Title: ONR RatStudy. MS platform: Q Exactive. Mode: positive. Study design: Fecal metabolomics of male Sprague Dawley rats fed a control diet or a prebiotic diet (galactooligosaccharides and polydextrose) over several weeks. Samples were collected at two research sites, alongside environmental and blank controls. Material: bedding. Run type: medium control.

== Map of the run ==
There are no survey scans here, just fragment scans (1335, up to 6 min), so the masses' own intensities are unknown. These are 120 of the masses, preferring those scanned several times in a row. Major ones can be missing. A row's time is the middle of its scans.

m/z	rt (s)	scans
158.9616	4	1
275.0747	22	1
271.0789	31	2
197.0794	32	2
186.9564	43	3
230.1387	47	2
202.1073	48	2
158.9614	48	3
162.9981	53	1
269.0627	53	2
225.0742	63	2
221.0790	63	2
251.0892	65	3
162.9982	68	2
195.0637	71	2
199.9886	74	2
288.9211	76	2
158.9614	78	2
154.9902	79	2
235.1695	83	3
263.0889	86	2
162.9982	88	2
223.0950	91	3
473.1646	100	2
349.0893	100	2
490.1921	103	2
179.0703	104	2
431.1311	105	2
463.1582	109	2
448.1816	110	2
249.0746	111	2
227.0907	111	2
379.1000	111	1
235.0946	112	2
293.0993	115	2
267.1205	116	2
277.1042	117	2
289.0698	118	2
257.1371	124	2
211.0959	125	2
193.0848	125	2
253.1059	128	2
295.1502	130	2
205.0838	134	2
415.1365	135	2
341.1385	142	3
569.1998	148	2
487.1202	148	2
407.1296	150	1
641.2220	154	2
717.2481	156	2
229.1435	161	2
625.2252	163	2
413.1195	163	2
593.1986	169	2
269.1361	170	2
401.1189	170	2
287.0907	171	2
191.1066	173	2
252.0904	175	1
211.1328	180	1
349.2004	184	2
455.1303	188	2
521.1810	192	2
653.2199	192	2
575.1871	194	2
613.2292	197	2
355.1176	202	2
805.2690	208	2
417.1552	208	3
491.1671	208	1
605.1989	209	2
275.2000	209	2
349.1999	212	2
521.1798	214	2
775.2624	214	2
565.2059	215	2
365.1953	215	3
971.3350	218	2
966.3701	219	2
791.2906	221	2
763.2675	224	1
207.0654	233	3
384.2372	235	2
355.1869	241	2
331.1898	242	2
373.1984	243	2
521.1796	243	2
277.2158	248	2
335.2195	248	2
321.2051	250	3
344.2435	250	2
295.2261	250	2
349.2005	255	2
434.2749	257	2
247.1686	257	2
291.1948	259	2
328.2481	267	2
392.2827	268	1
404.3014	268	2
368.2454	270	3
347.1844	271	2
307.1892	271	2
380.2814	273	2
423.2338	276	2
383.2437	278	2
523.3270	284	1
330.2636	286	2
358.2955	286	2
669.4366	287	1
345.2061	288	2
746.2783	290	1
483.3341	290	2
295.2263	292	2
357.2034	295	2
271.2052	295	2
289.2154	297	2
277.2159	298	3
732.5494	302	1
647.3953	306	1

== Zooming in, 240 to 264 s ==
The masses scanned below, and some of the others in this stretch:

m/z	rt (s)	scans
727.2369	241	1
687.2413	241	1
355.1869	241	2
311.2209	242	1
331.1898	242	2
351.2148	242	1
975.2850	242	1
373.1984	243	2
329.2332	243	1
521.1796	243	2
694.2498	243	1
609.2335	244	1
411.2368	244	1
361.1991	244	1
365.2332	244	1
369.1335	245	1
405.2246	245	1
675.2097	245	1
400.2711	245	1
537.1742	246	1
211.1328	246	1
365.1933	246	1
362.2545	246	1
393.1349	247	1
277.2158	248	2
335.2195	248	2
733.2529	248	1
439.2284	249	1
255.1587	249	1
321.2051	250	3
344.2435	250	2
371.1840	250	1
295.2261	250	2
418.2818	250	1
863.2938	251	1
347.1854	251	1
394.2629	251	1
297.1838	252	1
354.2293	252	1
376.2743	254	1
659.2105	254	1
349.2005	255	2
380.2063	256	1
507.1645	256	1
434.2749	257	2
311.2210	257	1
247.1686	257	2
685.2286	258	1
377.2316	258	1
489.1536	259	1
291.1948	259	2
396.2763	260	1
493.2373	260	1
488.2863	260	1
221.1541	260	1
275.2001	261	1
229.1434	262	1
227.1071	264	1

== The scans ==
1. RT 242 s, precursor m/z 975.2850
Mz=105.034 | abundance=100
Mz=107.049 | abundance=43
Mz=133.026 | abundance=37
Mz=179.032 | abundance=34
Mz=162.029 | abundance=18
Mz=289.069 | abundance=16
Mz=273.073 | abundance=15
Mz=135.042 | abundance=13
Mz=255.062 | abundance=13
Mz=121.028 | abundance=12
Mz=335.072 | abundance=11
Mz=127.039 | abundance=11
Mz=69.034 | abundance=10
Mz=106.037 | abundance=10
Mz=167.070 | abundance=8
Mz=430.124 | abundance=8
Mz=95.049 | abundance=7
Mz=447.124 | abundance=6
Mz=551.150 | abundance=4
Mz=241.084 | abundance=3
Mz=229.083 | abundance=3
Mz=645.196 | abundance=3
Tentative composition C47H52NaO21+.
Annotated peaks: 289.069 C13H14NaO6+; 273.073 C13H14NaO5+; 255.062 C13H12NaO4+; 179.032 C7H8NaO4+; 167.070 C9H11O3+; 162.029 C7H7NaO3+•; 135.042 C6H8NaO2+; 133.026 C6H6NaO2+; 127.039 C6H7O3+; 121.028 C7H5O2+; 107.049 C7H7O+; 105.034 C7H5O+; 95.049 C6H7O+; 69.034 C4H5O+

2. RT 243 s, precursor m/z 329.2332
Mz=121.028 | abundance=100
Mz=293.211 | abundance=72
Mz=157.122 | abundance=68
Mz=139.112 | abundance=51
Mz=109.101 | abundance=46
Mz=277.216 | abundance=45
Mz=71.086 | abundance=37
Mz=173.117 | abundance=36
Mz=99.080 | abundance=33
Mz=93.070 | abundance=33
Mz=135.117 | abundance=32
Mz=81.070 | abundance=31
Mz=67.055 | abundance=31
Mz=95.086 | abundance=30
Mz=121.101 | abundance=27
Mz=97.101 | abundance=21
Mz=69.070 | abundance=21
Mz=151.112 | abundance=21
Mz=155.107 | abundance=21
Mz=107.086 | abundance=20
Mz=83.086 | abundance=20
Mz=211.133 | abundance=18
C18H33O5+; most likely C18H32O5 as [M+H]+. No structure assigned.
Annotated peaks: 293.211 C18H29O3+ (2 H2O lost); 211.133 C12H19O3+ (C6H14O2 lost); 173.117 C9H17O3+ (C9H16O2 lost); 157.122 C9H17O2+ (C9H16O3 lost); 155.107 C9H15O2+ (C9H18O3 lost); 151.112 C10H15O+ (C8H18O4 lost); 139.112 C9H15O+ (C9H18O4 lost); 135.117 C10H15+ (C8H18O5 lost); 121.101 C9H13+; 121.028 C7H5O2+; 109.101 C8H13+; 107.086 C8H11+; 99.080 C6H11O+; 97.101 C7H13+; 95.086 C7H11+; 93.070 C7H9+; 83.086 C6H11+; 81.070 C6H9+; 71.086 C5H11+; 69.070 C5H9+; 67.055 C5H7+

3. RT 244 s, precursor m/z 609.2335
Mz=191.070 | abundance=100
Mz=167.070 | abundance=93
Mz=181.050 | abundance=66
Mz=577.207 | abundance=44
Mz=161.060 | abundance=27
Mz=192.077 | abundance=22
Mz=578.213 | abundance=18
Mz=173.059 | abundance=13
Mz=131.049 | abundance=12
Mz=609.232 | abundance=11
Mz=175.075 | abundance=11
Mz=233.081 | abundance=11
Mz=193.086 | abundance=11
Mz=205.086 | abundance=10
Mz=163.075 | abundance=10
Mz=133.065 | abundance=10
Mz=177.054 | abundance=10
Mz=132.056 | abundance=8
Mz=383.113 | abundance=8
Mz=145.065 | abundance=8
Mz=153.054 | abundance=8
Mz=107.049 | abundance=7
Tentative composition C33H37O11+.
Annotated peaks: 609.232 C33H37O11+ (precursor); 577.207 C32H33O10+ (CH4O lost); 383.113 C21H19O7+; 233.081 C13H13O4+; 205.086 C12H13O3+; 193.086 C11H13O3+; 191.070 C11H11O3+; 181.050 C9H9O4+; 177.054 C10H9O3+; 175.075 C11H11O2+; 173.059 C11H9O2+; 167.070 C9H11O3+; 163.075 C10H11O2+; 161.060 C10H9O2+; 153.054 C8H9O3+; 145.065 C10H9O+; 133.065 C9H9O+; 131.049 C9H7O+; 107.049 C7H7O+

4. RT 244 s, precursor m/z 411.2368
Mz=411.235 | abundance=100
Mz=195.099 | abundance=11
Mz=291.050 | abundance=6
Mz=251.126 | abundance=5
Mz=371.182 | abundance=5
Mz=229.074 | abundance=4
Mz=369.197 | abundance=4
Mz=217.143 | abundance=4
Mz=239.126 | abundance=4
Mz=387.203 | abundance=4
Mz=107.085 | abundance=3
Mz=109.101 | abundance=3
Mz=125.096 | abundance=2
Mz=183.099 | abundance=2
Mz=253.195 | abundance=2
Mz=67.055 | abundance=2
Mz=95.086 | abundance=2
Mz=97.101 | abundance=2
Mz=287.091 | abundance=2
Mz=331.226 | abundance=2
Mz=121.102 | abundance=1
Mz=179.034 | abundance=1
Small ions: 121.102 C9H13+, 109.101 C8H13+, 107.085 C8H11+, 97.101 C7H13+, 95.086 C7H11+, 67.055 C5H7+. No confident formula. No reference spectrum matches.

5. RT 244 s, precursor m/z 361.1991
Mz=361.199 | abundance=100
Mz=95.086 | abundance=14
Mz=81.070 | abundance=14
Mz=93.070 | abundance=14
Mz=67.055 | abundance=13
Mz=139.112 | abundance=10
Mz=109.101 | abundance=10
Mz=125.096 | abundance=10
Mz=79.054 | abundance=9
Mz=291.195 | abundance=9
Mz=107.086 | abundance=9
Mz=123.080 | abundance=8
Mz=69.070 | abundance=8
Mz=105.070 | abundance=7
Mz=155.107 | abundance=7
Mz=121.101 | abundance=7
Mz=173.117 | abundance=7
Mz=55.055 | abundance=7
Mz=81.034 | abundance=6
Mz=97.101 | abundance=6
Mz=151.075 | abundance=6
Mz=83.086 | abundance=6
Tentative composition C19H30NaO5+. This ion alone may not settle the call.
Annotated peaks: 361.199 C19H30NaO5+ (precursor); 291.195 C18H27O3+ (CH3NaO2 lost); 173.117 C9H17O3+ (C10H13NaO2 lost); 155.107 C9H15O2+; 151.075 C9H11O2+; 139.112 C9H15O+; 125.096 C8H13O+; 123.080 C8H11O+; 121.101 C9H13+; 109.101 C8H13+; 107.086 C8H11+; 105.070 C8H9+; 97.101 C7H13+; 95.086 C7H11+; 93.070 C7H9+; 83.086 C6H11+; 81.070 C6H9+; 81.034 C5H5O+; 79.054 C6H7+; 69.070 C5H9+; 67.055 C5H7+; 55.055 C4H7+

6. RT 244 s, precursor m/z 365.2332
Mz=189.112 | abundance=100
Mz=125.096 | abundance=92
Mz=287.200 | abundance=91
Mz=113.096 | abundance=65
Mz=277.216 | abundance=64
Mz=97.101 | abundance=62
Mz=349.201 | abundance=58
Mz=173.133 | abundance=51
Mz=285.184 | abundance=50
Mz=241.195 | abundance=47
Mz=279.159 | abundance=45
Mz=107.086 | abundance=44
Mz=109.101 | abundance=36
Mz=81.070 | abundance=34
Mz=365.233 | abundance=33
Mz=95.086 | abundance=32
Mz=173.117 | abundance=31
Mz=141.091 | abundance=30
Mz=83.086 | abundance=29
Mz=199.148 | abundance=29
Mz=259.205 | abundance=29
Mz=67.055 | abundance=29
Candidate ion formulas, none certain: C21H33O5+ 0.62. Assuming C21H33O5+: peaks explained: 349.201 C20H29O5+, 287.200 C19H27O2+, 285.184 C19H25O2+, 279.159 C16H23O4+, 277.216 C18H29O2+, 259.205 C18H27O+, 241.195 C18H25+, 199.148 C15H19+, 189.112 C9H17O4+, 173.133 C13H17+, 173.117 C9H17O3+, 141.091 C8H13O2+, 125.096 C8H13O+, 113.096 C7H13O+, 109.101 C8H13+, 107.086 C8H11+, 97.101 C7H13+, 95.086 C7H11+, 83.086 C6H11+, 81.070 C6H9+, 67.055 C5H7+. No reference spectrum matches.

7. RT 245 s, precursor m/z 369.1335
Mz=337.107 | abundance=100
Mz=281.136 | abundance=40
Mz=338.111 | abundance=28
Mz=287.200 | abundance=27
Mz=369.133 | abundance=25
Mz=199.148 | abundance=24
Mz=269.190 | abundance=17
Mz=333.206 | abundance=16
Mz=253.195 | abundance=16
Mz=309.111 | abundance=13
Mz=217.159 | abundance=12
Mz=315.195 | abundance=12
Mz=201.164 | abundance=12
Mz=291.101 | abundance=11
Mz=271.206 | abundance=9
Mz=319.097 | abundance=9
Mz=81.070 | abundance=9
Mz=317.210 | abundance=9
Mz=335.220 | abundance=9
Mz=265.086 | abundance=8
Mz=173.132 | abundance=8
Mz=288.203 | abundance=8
Tentative composition C21H21O6+.

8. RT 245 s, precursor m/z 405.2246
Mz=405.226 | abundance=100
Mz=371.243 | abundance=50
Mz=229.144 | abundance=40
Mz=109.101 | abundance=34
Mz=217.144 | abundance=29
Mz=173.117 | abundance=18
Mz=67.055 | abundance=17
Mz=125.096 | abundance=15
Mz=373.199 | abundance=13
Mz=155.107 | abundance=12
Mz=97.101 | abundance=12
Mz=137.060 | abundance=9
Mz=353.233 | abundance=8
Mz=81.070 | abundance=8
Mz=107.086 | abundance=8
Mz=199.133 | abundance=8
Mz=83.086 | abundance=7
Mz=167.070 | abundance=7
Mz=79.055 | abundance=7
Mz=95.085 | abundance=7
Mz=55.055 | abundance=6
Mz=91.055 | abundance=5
C21H34NaO6+; most likely C21H34O6 as [M+Na]+. No structure assigned.
Annotated peaks: 405.226 C21H34NaO6+ (precursor); 373.199 C20H30NaO5+ (CH4O lost); 353.233 C20H33O5+ (CHNaO lost); 229.144 C12H21O4+ (C9H13NaO2 lost); 217.144 C11H21O4+ (C10H13NaO2 lost); 199.133 C11H19O3+; 173.117 C9H17O3+; 167.070 C9H11O3+; 155.107 C9H15O2+; 137.060 C8H9O2+; 125.096 C8H13O+; 109.101 C8H13+; 107.086 C8H11+; 97.101 C7H13+; 95.085 C7H11+; 91.055 C7H7+; 83.086 C6H11+; 81.070 C6H9+; 79.055 C6H7+; 67.055 C5H7+; 55.055 C4H7+

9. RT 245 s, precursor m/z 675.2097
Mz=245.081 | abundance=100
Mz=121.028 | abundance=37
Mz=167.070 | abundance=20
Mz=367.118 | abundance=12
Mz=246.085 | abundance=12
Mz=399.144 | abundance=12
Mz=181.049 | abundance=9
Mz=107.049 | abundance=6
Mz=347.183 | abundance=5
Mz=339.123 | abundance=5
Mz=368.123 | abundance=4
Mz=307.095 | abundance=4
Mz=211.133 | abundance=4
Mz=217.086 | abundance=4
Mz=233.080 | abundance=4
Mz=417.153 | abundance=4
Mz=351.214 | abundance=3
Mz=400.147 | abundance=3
Tentative composition C36H35O13+.
Annotated peaks: 399.144 C22H23O7+; 367.118 C21H19O6+; 339.123 C20H19O5+; 307.095 C19H15O4+; 245.081 C14H13O4+; 181.049 C9H9O4+; 167.070 C9H11O3+; 121.028 C7H5O2+; 107.049 C7H7O+

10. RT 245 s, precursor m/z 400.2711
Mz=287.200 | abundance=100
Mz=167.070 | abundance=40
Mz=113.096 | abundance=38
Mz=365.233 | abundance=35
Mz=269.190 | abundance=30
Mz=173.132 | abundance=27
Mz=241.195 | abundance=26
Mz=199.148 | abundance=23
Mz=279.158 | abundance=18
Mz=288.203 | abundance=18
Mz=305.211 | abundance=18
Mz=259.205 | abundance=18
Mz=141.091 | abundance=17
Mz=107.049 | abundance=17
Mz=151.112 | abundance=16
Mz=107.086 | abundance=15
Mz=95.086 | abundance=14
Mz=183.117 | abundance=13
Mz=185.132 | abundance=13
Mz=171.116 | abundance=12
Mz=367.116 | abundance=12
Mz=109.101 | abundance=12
Comes out with scan 8, and together they fit one molecule, C21H34O6, as [M+Na]+ there and [M+NH4]+ here. The ion is then C21H38NO6+.
Annotated peaks: 365.233 C21H33O5+ (H2O + NH3 lost); 305.211 C19H29O3+; 287.200 C19H27O2+; 269.190 C19H25O+; 259.205 C18H27O+; 241.195 C18H25+; 199.148 C15H19+; 185.132 C14H17+; 183.117 C14H15+; 173.132 C13H17+; 171.116 C13H15+; 167.070 C9H11O3+; 151.112 C10H15O+; 141.091 C8H13O2+; 113.096 C7H13O+; 109.101 C8H13+; 107.086 C8H11+; 107.049 C7H7O+; 95.086 C7H11+

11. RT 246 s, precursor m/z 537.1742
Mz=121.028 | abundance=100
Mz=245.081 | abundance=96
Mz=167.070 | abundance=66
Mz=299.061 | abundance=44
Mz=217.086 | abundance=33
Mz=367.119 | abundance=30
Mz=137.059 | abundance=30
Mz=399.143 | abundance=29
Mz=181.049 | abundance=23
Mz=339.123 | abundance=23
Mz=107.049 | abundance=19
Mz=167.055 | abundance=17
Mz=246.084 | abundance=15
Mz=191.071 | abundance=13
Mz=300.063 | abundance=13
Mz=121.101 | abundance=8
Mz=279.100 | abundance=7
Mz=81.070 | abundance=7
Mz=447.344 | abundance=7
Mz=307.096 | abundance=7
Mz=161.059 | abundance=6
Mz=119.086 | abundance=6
Small ions: 121.101 C9H13+, 119.086 C9H11+, 81.070 C6H9+. No confident formula. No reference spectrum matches.

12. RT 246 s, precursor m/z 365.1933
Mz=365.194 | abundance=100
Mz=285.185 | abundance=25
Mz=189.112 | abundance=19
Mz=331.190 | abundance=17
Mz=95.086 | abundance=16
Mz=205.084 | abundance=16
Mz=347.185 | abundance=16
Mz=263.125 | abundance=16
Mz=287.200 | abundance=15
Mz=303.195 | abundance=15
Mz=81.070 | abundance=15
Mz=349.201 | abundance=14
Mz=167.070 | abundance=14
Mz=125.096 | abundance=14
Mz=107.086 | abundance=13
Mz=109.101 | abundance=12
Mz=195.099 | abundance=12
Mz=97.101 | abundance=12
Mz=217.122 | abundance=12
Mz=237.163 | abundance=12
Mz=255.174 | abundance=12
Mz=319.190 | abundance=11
Tentative composition C20H29O6+. The call may need more than this one scan.
Annotated peaks: 365.194 C20H29O6+ (precursor); 347.185 C20H27O5+ (H2O lost); 319.190 C19H27O4+ (CH2O2 lost); 303.195 C19H27O3+ (CH2O3 lost); 287.200 C19H27O2+ (CH2O4 lost); 285.185 C19H25O2+ (CH4O4 lost); 255.174 C18H23O+ (C2H6O5 lost); 237.163 C18H21+; 217.122 C14H17O2+ (C6H12O4 lost); 189.112 C9H17O4+ (C11H12O2 lost); 167.070 C9H11O3+ (C11H18O3 lost); 125.096 C8H13O+; 109.101 C8H13+; 107.086 C8H11+; 97.101 C7H13+; 95.086 C7H11+; 81.070 C6H9+

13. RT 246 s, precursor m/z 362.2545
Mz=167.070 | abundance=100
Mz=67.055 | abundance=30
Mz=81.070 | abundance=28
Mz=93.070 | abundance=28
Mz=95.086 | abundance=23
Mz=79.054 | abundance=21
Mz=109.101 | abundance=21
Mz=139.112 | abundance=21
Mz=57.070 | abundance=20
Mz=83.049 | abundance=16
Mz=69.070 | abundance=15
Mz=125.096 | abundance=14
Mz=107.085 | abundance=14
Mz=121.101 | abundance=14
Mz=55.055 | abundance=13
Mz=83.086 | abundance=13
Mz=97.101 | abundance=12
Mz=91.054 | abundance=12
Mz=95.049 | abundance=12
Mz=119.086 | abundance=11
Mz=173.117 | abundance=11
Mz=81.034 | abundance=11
Tentative composition C18H36NO6+. This ion alone may not settle the call.
Annotated peaks: 173.117 C9H17O3+ (C9H19NO3 lost); 167.070 C9H11O3+; 139.112 C9H15O+; 125.096 C8H13O+; 121.101 C9H13+; 119.086 C9H11+; 109.101 C8H13+; 107.085 C8H11+; 97.101 C7H13+; 95.086 C7H11+; 95.049 C6H7O+; 93.070 C7H9+; 91.054 C7H7+; 83.086 C6H11+; 83.049 C5H7O+; 81.070 C6H9+; 81.034 C5H5O+; 79.054 C6H7+; 69.070 C5H9+; 67.055 C5H7+; 57.070 C4H9+; 55.055 C4H7+

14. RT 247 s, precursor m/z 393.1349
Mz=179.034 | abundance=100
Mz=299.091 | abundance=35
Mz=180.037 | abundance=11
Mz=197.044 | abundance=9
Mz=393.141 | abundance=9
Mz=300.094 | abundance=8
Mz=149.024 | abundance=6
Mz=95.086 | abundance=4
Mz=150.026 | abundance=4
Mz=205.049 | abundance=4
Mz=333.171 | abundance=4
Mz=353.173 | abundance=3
C23H21O6+; most likely C23H20O6 as [M+H]+. No structure assigned.
Candidates for C23H20O6 [M+H]+, with the chance of each: 7% COc1cc(O)c(Cc2ccccc2O)c(O)c1C(=O)C=Cc1ccc(O)cc1; 4% COc1cc(O)c(Cc2ccccc2O)c2c1C(=O)CC(c1ccc(O)cc1)O2 (in silico); 4% Methylphelligrin B, COc1cc(O)c2c(c1Cc1ccccc1O)OC(c1ccc(O)cc1)CC2=O; 85% other
Annotated peaks: 299.091 C17H15O5+ (C6H6O lost); 197.044 C9H9O5+ (C14H12O lost); 179.034 C9H7O4+; 149.024 C8H5O3+; 95.086 C7H11+

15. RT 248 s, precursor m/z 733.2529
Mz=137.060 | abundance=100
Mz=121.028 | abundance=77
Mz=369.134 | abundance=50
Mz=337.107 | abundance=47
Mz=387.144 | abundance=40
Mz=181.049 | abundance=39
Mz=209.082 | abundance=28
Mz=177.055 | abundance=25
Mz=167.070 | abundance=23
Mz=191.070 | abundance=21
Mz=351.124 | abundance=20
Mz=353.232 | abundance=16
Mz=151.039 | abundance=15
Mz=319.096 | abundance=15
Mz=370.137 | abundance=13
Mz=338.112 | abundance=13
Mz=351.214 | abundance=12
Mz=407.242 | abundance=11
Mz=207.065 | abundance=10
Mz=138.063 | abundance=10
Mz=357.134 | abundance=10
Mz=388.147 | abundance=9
Candidate ion formulas, none certain: C27H45N2O21+ 0.21. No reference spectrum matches.

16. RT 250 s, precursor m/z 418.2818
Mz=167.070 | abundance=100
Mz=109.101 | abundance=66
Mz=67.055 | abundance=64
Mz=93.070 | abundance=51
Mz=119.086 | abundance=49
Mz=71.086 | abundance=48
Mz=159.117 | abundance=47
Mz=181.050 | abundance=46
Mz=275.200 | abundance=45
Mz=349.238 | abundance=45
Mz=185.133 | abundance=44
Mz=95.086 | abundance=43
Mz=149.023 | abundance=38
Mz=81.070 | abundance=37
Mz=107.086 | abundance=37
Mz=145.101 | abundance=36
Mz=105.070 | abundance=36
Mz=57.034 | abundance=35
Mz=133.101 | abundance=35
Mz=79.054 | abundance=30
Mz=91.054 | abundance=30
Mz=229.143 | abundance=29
Small ions: 159.117 C12H15+, 145.101 C11H13+, 133.101 C10H13+, 119.086 C9H11+, 109.101 C8H13+, 107.086 C8H11+, 105.070 C8H9+, 95.086 C7H11+, 93.070 C7H9+, 91.054 C7H7+, 81.070 C6H9+, 79.054 C6H7+, 71.086 C5H11+, 67.055 C5H7+, 57.034 C3H5O+. Often a marker: 91.054 (benzyl or tropylium); isomers are possible. Candidate ion formulas, none certain: C21H40NO7+ 0.29. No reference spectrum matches.

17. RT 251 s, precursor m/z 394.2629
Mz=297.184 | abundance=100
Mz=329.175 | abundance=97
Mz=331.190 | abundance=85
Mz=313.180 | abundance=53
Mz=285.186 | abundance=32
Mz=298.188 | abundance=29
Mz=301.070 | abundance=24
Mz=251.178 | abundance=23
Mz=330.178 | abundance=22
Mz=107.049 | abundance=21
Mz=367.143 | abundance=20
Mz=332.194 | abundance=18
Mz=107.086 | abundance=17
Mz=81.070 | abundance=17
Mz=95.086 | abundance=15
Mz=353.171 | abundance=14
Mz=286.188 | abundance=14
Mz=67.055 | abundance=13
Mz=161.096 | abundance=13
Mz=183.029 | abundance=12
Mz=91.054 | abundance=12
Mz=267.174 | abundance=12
Small ions: 107.086 C8H11+, 95.086 C7H11+, 91.054 C7H7+, 81.070 C6H9+, 67.055 C5H7+. No confident formula. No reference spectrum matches.

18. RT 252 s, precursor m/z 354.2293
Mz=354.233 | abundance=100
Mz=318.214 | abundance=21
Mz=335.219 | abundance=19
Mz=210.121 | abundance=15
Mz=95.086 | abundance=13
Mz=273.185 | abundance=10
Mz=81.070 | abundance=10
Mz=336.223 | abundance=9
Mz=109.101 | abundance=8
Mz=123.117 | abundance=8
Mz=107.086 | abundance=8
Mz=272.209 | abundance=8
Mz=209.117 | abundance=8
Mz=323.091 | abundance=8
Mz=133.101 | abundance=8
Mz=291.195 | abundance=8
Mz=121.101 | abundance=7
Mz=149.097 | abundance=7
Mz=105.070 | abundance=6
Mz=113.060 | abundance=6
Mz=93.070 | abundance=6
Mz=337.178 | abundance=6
Small ions: 149.097 C10H13O+, 133.101 C10H13+, 123.117 C9H15+, 121.101 C9H13+, 113.060 C6H9O2+, 109.101 C8H13+, 107.086 C8H11+, 105.070 C8H9+, 95.086 C7H11+, 93.070 C7H9+, 81.070 C6H9+. No confident formula. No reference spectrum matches.

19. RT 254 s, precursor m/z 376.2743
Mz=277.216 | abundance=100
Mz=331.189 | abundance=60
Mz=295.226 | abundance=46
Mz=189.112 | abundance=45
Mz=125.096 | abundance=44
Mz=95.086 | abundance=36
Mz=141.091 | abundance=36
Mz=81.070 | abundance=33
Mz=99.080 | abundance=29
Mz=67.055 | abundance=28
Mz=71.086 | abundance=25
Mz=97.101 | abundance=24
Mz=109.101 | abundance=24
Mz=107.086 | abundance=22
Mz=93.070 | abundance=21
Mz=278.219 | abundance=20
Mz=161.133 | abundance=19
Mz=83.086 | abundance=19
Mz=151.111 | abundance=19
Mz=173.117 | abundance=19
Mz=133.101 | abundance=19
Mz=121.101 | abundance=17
Small ions: 161.133 C12H17+, 133.101 C10H13+, 121.101 C9H13+, 109.101 C8H13+, 107.086 C8H11+, 97.101 C7H13+, 95.086 C7H11+, 93.070 C7H9+, 83.086 C6H11+, 81.070 C6H9+, 71.086 C5H11+, 67.055 C5H7+. No confident formula. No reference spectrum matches.

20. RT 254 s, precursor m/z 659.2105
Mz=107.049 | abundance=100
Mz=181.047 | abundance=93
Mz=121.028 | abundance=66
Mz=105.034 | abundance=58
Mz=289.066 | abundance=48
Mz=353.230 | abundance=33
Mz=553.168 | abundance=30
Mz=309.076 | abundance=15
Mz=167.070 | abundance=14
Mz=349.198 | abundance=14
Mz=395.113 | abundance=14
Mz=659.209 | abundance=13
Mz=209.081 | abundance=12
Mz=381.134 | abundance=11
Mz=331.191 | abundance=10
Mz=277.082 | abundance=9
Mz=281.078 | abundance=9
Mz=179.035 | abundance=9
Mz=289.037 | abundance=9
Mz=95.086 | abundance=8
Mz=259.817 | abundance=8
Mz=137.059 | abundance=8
Small ions: 95.086 C7H11+. No confident formula. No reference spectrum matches.

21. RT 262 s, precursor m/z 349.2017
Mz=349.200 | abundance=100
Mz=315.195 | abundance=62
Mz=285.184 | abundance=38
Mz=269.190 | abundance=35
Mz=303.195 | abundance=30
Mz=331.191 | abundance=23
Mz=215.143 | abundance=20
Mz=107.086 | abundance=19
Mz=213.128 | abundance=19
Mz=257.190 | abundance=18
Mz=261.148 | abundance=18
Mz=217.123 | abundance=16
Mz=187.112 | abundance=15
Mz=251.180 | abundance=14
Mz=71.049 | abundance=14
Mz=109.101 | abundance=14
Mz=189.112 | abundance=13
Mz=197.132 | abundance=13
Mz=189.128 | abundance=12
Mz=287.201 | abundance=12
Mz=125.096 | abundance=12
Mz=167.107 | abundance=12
Composition C20H29O5+; not identified further.
Annotated peaks: 349.200 C20H29O5+ (precursor); 331.191 C20H27O4+ (H2O lost); 303.195 C19H27O3+ (CH2O2 lost); 287.201 C19H27O2+ (CH2O3 lost); 285.184 C19H25O2+ (CH2O2 + H2O lost); 269.190 C19H25O+ (CH4O4 lost); 261.148 C16H21O3+ (C4H8O2 lost); 257.190 C18H25O+ (C2H4O4 lost); 251.180 C19H23+; 217.123 C14H17O2+ (C6H12O3 lost); 215.143 C15H19O+ (C5H10O4 lost); 213.128 C15H17O+ (C5H12O4 lost); 197.132 C15H17+ (C5H12O5 lost); 189.128 C13H17O+ (C7H12O4 lost); 189.112 C9H17O4+ (C11H12O lost); 187.112 C13H15O+ (C7H14O4 lost); 167.107 C10H15O2+ (C10H14O3 lost); 125.096 C8H13O+; 109.101 C8H13+; 107.086 C8H11+; 71.049 C4H7O+

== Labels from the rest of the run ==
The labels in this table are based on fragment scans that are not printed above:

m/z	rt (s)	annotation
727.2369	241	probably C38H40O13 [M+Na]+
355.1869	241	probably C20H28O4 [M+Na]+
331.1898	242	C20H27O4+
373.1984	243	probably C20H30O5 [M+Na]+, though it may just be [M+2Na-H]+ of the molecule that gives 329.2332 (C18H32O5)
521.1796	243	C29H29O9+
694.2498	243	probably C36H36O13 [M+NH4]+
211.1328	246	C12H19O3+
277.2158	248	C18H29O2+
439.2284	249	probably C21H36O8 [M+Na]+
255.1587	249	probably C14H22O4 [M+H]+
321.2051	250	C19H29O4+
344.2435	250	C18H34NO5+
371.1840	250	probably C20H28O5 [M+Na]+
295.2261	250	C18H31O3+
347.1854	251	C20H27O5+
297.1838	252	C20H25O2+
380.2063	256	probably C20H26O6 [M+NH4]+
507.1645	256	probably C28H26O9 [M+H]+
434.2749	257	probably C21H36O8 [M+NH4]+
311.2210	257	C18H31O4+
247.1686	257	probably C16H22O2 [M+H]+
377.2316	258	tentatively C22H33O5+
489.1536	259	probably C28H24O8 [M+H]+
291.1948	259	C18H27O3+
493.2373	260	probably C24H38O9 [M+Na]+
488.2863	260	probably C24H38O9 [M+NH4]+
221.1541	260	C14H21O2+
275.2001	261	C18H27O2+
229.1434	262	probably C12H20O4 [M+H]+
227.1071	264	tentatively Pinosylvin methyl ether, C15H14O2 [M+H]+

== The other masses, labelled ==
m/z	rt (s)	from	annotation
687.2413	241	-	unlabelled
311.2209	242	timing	probably [M+H-H2O]+ of the molecule that gives 329.2332 (C18H32O5)
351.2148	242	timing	probably [M+Na]+ of the molecule that gives 329.2332 (C18H32O5)
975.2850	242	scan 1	tentatively C47H52NaO21+
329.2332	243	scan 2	probably C18H32O5 [M+H]+
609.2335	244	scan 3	tentatively C33H37O11+
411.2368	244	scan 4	unlabelled
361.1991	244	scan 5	tentatively C19H30NaO5+
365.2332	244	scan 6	unlabelled
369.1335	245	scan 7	tentatively C21H21O6+
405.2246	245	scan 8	probably C21H34O6 [M+Na]+
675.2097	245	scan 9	tentatively C36H35O13+
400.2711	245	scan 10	tentatively C21H38NO6+
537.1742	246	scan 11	unlabelled
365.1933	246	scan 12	tentatively C20H29O6+
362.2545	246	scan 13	tentatively C18H36NO6+
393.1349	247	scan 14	probably C23H20O6 [M+H]+
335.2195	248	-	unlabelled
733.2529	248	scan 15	unlabelled
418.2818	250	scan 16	unlabelled
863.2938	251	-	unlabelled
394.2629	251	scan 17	unlabelled
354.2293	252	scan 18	unlabelled
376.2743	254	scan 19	unlabelled
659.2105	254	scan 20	unlabelled
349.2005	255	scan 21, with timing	probably [M+H]+ of the molecule that gives 371.1840 (C20H28O5)
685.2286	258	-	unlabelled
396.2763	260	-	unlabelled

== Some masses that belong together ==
- At 243 s, 3 masses probably come from one molecule, C18H32O5: 329.2332 [M+H]+, 351.2148 [M+Na]+ and 311.2209 [M+H-H2O]+.
- At 250 s, 2 masses probably come from one molecule, C20H28O5: 371.1840 [M+Na]+ and 349.2005 [M+H]+.